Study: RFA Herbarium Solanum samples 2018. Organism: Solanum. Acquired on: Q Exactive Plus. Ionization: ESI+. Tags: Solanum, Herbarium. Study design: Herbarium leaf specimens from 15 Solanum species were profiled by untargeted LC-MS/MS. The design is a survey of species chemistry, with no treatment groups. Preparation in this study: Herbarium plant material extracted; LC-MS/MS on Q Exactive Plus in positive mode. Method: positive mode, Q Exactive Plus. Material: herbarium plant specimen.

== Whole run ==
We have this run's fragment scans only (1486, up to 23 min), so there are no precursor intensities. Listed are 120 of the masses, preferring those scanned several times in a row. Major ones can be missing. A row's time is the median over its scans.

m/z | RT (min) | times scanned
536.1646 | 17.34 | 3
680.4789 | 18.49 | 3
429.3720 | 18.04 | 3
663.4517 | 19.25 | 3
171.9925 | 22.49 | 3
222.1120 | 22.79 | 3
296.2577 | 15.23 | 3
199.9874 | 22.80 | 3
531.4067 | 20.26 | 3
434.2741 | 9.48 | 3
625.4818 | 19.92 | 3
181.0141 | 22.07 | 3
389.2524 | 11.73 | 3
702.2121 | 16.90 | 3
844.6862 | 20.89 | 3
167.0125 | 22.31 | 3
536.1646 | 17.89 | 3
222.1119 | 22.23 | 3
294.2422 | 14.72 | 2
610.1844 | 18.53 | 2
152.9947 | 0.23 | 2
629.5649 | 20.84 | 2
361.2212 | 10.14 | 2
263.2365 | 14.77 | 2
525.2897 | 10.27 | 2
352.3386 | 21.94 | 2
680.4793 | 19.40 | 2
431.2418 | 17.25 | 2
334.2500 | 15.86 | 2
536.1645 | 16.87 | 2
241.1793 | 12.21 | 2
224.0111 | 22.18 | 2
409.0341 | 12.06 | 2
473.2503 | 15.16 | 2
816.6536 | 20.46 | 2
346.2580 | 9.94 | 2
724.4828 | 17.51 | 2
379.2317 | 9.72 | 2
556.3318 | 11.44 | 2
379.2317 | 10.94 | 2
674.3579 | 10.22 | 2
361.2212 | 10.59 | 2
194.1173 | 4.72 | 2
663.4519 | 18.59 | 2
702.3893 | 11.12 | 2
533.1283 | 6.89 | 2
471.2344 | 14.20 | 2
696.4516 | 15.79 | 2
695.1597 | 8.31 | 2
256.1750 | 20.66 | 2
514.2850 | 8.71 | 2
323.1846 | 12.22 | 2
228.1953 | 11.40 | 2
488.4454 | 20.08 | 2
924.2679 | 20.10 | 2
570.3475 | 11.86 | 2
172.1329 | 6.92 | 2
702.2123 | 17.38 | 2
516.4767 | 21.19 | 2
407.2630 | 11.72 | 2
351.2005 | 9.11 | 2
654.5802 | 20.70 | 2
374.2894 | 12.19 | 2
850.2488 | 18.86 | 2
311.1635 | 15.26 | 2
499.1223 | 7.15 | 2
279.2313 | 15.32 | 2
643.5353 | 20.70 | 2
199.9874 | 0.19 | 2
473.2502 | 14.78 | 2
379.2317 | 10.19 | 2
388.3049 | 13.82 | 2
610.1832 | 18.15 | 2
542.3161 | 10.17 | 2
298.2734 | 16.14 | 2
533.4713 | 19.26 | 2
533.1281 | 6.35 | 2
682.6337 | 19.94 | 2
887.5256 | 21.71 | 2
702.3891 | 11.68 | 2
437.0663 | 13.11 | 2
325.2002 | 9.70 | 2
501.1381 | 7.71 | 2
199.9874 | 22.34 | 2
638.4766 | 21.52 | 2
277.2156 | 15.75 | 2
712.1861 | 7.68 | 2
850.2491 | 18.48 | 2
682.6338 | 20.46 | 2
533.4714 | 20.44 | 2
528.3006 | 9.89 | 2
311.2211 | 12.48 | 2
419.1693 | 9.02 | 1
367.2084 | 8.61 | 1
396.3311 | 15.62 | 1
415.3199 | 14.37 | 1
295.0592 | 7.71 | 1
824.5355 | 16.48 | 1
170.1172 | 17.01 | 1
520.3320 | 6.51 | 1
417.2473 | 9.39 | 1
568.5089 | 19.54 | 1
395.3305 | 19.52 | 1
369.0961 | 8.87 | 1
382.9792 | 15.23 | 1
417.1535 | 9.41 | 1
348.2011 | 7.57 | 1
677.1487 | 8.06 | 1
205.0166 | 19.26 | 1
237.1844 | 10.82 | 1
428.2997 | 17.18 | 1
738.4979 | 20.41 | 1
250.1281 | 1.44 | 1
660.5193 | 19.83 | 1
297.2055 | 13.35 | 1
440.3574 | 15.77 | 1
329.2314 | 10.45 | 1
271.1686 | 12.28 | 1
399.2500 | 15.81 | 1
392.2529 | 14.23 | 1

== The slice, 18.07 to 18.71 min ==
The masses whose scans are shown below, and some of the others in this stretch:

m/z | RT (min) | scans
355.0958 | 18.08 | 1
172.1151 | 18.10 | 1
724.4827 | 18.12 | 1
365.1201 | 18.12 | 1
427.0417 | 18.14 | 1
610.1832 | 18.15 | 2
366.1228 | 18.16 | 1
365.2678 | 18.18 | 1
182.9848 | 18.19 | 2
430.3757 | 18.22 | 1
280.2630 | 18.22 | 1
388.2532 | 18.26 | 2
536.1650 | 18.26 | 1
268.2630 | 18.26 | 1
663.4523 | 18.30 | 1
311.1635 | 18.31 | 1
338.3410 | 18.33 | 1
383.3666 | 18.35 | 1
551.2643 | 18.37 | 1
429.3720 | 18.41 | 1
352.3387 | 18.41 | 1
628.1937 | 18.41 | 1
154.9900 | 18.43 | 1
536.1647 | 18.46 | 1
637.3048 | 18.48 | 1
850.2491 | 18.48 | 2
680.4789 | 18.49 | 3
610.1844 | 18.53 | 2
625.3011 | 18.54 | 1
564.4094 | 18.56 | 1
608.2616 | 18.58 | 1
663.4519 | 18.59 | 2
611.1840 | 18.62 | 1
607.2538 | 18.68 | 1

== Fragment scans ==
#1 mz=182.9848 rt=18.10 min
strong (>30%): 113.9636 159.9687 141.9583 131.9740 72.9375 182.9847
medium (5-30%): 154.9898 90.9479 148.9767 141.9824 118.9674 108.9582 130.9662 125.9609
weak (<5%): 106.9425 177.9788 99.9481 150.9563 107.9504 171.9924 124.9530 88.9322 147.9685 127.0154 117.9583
Likely inorganic or metal-containing ion. Estimated probability 0.80.

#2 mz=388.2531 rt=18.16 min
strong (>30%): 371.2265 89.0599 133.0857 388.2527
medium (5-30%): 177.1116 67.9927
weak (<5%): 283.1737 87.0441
Best structure, with high confidence: Octaethylene glycol, OCCOCCOCCOCCOCCOCCOCCOCCO (C16H34O9, [M+NH4]+). Estimated probability 0.92. Class: Organooxygen compounds.
Possible structures for C16H34O9 [M+NH4]+ (probability): Octaethylene glycol, OCCOCCOCCOCCOCCOCCOCCOCCO: 92%; not listed: 8%
Assigned peaks: 89.0599: C4H9O2+ from *CCOCCO; 133.0857: C6H13O3+ from *CCOCCOCCO; 177.1116: C8H17O4+ from *CCOCCOCCOCCO; 371.2265: C16H35O9+; 388.2527: C16H38NO9+ (precursor)

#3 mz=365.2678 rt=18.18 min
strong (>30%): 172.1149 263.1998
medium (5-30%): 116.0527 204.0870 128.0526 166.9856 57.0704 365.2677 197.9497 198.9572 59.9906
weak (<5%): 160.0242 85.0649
Best ion formula, uncertain: C22H37O4+. Much of the strong signal is not assigned to this ion.

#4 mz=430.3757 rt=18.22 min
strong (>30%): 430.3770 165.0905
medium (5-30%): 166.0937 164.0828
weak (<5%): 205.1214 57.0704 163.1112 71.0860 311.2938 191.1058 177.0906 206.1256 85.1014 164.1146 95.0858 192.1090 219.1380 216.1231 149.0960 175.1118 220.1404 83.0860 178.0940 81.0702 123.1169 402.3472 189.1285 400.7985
The ion is C29H49O2+. The selected precursor is its M+1 isotope peak. Estimated probability 0.91.

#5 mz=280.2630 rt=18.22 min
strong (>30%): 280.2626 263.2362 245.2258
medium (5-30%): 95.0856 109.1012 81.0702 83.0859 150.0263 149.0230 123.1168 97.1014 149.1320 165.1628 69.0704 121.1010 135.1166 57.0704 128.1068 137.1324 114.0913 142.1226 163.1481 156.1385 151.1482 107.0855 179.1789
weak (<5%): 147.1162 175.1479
Likely formula C18H33NO ([M+H]+, ion C18H34NO+). Estimated probability 0.85.
Assigned peaks: 57.0704: C4H9+; 69.0704: C5H9+; 81.0702: C6H9+; 83.0859: C6H11+; 95.0856: C7H11+; 97.1014: C7H13+; 107.0855: C8H11+; 109.1012: C8H13+; 114.0913: C6H12NO+; 121.1010: C9H13+; 123.1168: C9H15+; 128.1068: C7H14NO+; 135.1166: C10H15+; 137.1324: C10H17+; 142.1226: C8H16NO+; 147.1162: C11H15+; 149.1320: C11H17+; 151.1482: C11H19+; 156.1385: C9H18NO+; 163.1481: C12H19+; 165.1628: C12H21+; 179.1789: C13H23+; 245.2258: C18H29+; 263.2362: C18H31O+; 280.2626: C18H34NO+ (precursor)

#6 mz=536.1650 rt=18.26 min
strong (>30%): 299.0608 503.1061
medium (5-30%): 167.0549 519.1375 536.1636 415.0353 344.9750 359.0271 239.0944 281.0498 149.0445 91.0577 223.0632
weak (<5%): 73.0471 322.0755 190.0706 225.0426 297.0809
Likely siloxane background ion. Estimated probability 0.95.

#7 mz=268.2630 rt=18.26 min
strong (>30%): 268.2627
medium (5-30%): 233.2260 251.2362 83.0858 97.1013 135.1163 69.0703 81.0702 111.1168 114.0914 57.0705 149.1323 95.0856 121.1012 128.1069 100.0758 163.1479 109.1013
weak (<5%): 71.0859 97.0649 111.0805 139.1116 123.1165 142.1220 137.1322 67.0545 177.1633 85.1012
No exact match. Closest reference: FA 18:1 amide ([M+H]+ 282.2791), shifted by -14.0157 (-CH2). Likely C17H33NO, observed as [M+H]+. Reads as one CH2 fewer (demethylated form or lower homolog).
Assigned peaks: 57.0705: C4H9+; 67.0545: C5H7+; 69.0703: C5H9+; 71.0859: C5H11+; 81.0702: C6H9+; 83.0858: C6H11+; 85.1012: C6H13+; 95.0856: C7H11+; 97.0649: C6H9O+; 97.1013: C7H13+; 100.0758: C5H10NO+; 109.1013: C8H13+; 111.0805: C7H11O+; 111.1168: C8H15+; 114.0914: C6H12NO+; 121.1012: C9H13+; 123.1165: C9H15+; 128.1069: C7H14NO+; 135.1163: C10H15+; 137.1322: C10H17+; 139.1116: C9H15O+; 142.1220: C8H16NO+; 233.2260: C17H29+; 251.2362: C17H31O+; 268.2627: C17H34NO+ (precursor)

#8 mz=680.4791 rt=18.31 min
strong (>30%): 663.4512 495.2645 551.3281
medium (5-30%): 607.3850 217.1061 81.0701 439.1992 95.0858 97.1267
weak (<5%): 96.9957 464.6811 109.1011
Likely Tris(2,4-di-tert-butylphenyl)phosphate, CC(C)(C)c1ccc(OP(=O)(Oc2ccc(C(C)(C)C)cc2C(C)(C)C)Oc2ccc(C(C)(C)C)cc2C(C)(C)C)c(C(C)(C)C)c1 (C42H63O4P, [M+NH4]+). Estimated probability 0.71. Class: Organic phosphoric acids and derivatives.
Possible structures for C42H63O4P [M+NH4]+ (probability): Tris(2,4-di-tert-butylphenyl)phosphate, CC(C)(C)c1ccc(OP(=O)(Oc2ccc(C(C)(C)C)cc2C(C)(C)C)Oc2ccc(C(C)(C)C)cc2C(C)(C)C)c(C(C)(C)C)c1: 71%; tris(3,5-ditert-butylphenyl) phosphate, CC(C)(C)c1cc(OP(=O)(Oc2cc(C(C)(C)C)cc(C(C)(C)C)c2)Oc2cc(C(C)(C)C)cc(C(C)(C)C)c2)cc(C(C)(C)C)c1: 4%; not listed: 25%
Assigned peaks: 81.0701: C6H9+; 95.0858: C7H11+; 109.1011: C8H13+; 495.2645: C30H40O4P+; 551.3281: C34H48O4P+; 663.4512: C42H64O4P+

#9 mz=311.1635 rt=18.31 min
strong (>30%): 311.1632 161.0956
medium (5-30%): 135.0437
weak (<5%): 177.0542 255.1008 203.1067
[M+H]+, C20H22O3, COc1ccc(C(=O)CC(=O)c2ccc(C(C)(C)C)cc2)cc1, Avobenzone [level 2]. Belongs to Phenylpropanoids and polyketides > Linear 1,3-diarylpropanoids.
Assigned peaks: 135.0437: C8H7O2+ methylenedioxybenzyl or methoxybenzoyl; 161.0956: C11H13O+ from *C(=O)c1ccc(C(C)(C)C)cc1; 177.0542: C10H9O3+ from *C(=O)CC(=O)c1ccc(OC)cc1; 203.1067: C13H15O2+ from *C(=O)CC(=O)c1ccc(C(C)(C)C)cc1; 255.1008: C16H15O3+ from *c1ccc(C(=O)CC(=O)c2ccc(OC)cc2)cc1; 311.1632: C20H23O3+ (precursor)

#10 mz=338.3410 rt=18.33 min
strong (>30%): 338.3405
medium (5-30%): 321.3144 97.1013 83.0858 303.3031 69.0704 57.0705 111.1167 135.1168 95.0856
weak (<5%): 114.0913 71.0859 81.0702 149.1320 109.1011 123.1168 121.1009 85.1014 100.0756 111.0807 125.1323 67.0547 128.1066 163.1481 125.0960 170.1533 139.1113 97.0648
Lipid FA 22:1 amide (C22H43NO, [M+H]+), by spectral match. Class: fatty acid amide.
Assigned peaks: 57.0705: C4H9+; 67.0547: C5H7+; 69.0704: C5H9+; 71.0859: C5H11+; 81.0702: C6H9+; 83.0858: C6H11+; 85.1014: C6H13+; 95.0856: C7H11+; 97.0648: C6H9O+; 97.1013: C7H13+; 100.0756: C5H10NO+; 109.1011: C8H13+; 111.0807: C7H11O+; 111.1167: C8H15+; 114.0913: C6H12NO+; 121.1009: C9H13+; 123.1168: C9H15+; 125.0960: C8H13O+; 125.1323: C9H17+; 128.1066: C7H14NO+; 135.1168: C10H15+; 139.1113: C9H15O+; 149.1320: C11H17+; 163.1481: C12H19+; 170.1533: C10H20NO+; 303.3031: C22H39+; 321.3144: C22H41O+; 338.3405: C22H44NO+ (precursor)

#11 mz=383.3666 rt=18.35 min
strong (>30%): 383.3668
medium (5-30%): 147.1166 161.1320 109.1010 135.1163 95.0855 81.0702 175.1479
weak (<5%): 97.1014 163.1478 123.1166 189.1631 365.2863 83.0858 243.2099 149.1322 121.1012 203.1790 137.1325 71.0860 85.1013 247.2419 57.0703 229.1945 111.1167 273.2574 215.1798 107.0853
The ion is C28H47+. Estimated probability 1.00. Class: Steroids and steroid derivatives.
Possible structures (probability): Campesterol, CC(C)C(C)CCC(C)C1CCC2C3CC=C4CC(O)CCC4(C)C3CCC12C as [M+H-H2O]+: 26%; 6alpha-hydroxycampestanol, CC(C)C(C)CCC(C)C1CCC2C3CC(O)C4CC(O)CCC4(C)C3CCC12C as [M+H-2H2O]+: 4%; not listed: 70%
Assigned peaks: 57.0703: C4H9+; 71.0860: C5H11+; 81.0702: C6H9+; 83.0858: C6H11+; 85.1013: C6H13+; 95.0855: C7H11+; 97.1014: C7H13+; 107.0853: C8H11+; 109.1010: C8H13+; 111.1167: C8H15+; 121.1012: C9H13+; 123.1166: C9H15+; 135.1163: C10H15+; 137.1325: C10H17+; 147.1166: C11H15+; 149.1322: C11H17+; 161.1320: C12H17+; 163.1478: C12H19+; 175.1479: C13H19+; 189.1631: C14H21+; 203.1790: C15H23+; 215.1798: C16H23+; 229.1945: C17H25+; 243.2099: C18H27+; 247.2419: C18H31+; 273.2574: C20H33+; 383.3668: C28H47+ (precursor)

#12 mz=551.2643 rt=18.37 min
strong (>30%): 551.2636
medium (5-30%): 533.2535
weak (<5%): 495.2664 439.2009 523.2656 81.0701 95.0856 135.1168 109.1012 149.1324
Best ion formula, uncertain: C33H35N4O4+. Estimated probability 0.70. Class: Tetrapyrroles and derivatives.
Possible structures for C33H34N4O4 [M+H]+ (probability): C=Cc1c(C)c2cc3nc(c(C)c4[nH]c(cc5nc(cc1[nH]2)C(C)=C5CC)c(C)c4C(=O)O)C(CCC(=O)O)=C3C: 16%; not listed: 84%
Assigned peaks: 81.0701: C6H9+; 95.0856: C7H11+; 109.1012: C8H13+; 135.1168: C10H15+; 149.1324: C11H17+; 439.2009: C28H27N2O3+; 533.2535: C33H33N4O3+; 551.2636: C33H35N4O4+ (precursor)

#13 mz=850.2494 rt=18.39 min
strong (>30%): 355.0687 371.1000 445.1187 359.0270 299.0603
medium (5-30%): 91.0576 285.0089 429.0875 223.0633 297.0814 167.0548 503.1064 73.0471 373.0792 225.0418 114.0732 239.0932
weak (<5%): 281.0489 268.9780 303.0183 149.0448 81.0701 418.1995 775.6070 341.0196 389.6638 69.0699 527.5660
Likely siloxane background ion. Estimated probability 0.95.

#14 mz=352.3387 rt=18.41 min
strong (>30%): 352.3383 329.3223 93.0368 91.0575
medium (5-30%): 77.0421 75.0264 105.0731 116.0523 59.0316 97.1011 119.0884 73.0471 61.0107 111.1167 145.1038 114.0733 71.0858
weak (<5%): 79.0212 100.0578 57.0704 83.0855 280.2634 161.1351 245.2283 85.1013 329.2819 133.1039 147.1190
Fragments with one fitting formula: 111.1167 C8H15+, 97.1011 C7H13+, 83.0855 C6H11+, 71.0858 C5H11+.

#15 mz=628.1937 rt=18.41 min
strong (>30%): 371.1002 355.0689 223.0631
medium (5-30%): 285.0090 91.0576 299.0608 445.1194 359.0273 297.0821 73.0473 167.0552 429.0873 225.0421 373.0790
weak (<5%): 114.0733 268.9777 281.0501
Likely siloxane background ion. Estimated probability 0.95.

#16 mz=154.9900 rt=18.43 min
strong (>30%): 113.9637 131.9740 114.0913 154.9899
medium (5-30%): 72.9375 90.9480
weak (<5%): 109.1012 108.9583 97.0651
Likely inorganic or metal-containing ion. Estimated probability 0.80.

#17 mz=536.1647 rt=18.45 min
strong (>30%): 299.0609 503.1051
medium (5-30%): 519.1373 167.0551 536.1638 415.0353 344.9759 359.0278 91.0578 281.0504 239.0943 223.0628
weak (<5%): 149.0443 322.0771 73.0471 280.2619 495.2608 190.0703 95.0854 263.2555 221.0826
Likely siloxane background ion. Estimated probability 0.95.

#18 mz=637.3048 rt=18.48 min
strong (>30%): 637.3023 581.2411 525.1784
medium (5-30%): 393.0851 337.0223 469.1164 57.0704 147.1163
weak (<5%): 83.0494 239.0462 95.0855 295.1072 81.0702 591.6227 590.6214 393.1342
Tentatively CC(C)(C)c1ccc(OP2(=O)OCC3(CO2)COP(=O)(Oc2ccc(C(C)(C)C)cc2C(C)(C)C)OC3)c(C(C)(C)C)c1 (C33H50O8P2, [M+H]+). Estimated probability 0.65. Class: Organic phosphoric acids and derivatives.
Possible structures for C33H50O8P2 [M+H]+ (probability): CC(C)(C)c1ccc(OP2(=O)OCC3(CO2)COP(=O)(Oc2ccc(C(C)(C)C)cc2C(C)(C)C)OC3)c(C(C)(C)C)c1: 65%; not listed: 35%
Assigned peaks: 57.0704: C4H9+; 83.0494: C5H7O+; 147.1163: C11H15+; 239.0462: C11H12O4P+; 337.0223: C11H15O8P2+; 393.0851: C15H23O8P2+; 469.1164: C21H27O8P2+; 525.1784: C25H35O8P2+; 581.2411: C29H43O8P2+; 637.3023: C33H51O8P2+ (precursor)

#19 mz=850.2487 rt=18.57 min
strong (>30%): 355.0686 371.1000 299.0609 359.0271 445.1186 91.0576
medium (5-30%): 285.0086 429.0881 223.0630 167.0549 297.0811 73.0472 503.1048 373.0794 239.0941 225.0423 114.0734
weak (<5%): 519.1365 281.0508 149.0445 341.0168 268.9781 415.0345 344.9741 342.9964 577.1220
Likely siloxane background ion. Estimated probability 0.95.

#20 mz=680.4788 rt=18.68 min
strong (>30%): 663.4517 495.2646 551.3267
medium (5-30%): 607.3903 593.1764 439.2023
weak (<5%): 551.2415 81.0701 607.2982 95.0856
Likely Tris(2,4-di-tert-butylphenyl)phosphate, CC(C)(C)c1ccc(OP(=O)(Oc2ccc(C(C)(C)C)cc2C(C)(C)C)Oc2ccc(C(C)(C)C)cc2C(C)(C)C)c(C(C)(C)C)c1 (C42H63O4P, [M+NH4]+). Estimated probability 0.72. Class: Organic phosphoric acids and derivatives.
Possible structures for C42H63O4P [M+NH4]+ (probability): Tris(2,4-di-tert-butylphenyl)phosphate, CC(C)(C)c1ccc(OP(=O)(Oc2ccc(C(C)(C)C)cc2C(C)(C)C)Oc2ccc(C(C)(C)C)cc2C(C)(C)C)c(C(C)(C)C)c1: 72%; tris(3,5-ditert-butylphenyl) phosphate, CC(C)(C)c1cc(OP(=O)(Oc2cc(C(C)(C)C)cc(C(C)(C)C)c2)Oc2cc(C(C)(C)C)cc(C(C)(C)C)c2)cc(C(C)(C)C)c1: 4%; not listed: 24%
Assigned peaks: 439.2023: C26H32O4P+; 495.2646: C30H40O4P+; 551.3267: C34H48O4P+; 607.3903: C38H56O4P+; 663.4517: C42H64O4P+

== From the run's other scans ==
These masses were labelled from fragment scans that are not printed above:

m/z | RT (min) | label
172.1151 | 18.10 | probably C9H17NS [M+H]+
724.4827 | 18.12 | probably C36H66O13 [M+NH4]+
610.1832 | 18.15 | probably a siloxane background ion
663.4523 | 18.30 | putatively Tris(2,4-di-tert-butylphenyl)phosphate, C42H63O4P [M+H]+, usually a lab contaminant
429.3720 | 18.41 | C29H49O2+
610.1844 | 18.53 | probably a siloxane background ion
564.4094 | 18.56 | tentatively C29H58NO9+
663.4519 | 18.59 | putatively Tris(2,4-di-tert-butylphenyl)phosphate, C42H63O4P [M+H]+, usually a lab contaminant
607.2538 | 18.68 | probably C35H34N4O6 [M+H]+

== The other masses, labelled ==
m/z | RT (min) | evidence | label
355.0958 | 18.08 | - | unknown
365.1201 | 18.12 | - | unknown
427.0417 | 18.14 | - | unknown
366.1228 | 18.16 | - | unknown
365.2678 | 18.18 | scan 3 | tentatively C22H37O4+ (the spectrum may be mixed)
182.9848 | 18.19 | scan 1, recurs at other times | probably an inorganic or metal-containing ion (perhaps background, or a peak's tail)
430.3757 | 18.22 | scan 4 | perhaps an isotope peak of C29H49O2+
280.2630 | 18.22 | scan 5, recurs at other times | probably C18H33NO [M+H]+ (perhaps background, or a peak's tail)
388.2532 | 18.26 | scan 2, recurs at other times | Octaethylene glycol, C16H34O9 [M+NH4]+, usually a lab contaminant (perhaps background, or a peak's tail)
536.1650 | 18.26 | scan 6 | probably a siloxane background ion
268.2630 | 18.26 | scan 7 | probably C17H33NO [M+H]+
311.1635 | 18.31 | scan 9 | putatively Avobenzone, C20H22O3 [M+H]+
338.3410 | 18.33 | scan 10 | putatively FA 22:1 amide, C22H43NO [M+H]+, usually a lab contaminant
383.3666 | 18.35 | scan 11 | C28H47+
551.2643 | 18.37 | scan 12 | tentatively C33H35N4O4+
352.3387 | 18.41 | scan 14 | unknown
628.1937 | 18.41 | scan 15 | probably a siloxane background ion
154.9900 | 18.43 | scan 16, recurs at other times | probably an inorganic or metal-containing ion (perhaps background, or a peak's tail)
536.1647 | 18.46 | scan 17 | probably a siloxane background ion
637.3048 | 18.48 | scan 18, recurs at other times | tentatively CC(C)(C)c1ccc(OP2(=O)OCC3(CO2)COP(=O)(Oc2ccc(C(C)(C)C)cc2C(C)(C)C)OC3)c(C(C)(C)C)c1, C33H50O8P2 [M+H]+, usually a lab contaminant (perhaps background, or a peak's tail)
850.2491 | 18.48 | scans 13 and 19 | probably a siloxane background ion
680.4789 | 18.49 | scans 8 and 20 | likely Tris(2,4-di-tert-butylphenyl)phosphate, C42H63O4P [M+NH4]+, usually a lab contaminant
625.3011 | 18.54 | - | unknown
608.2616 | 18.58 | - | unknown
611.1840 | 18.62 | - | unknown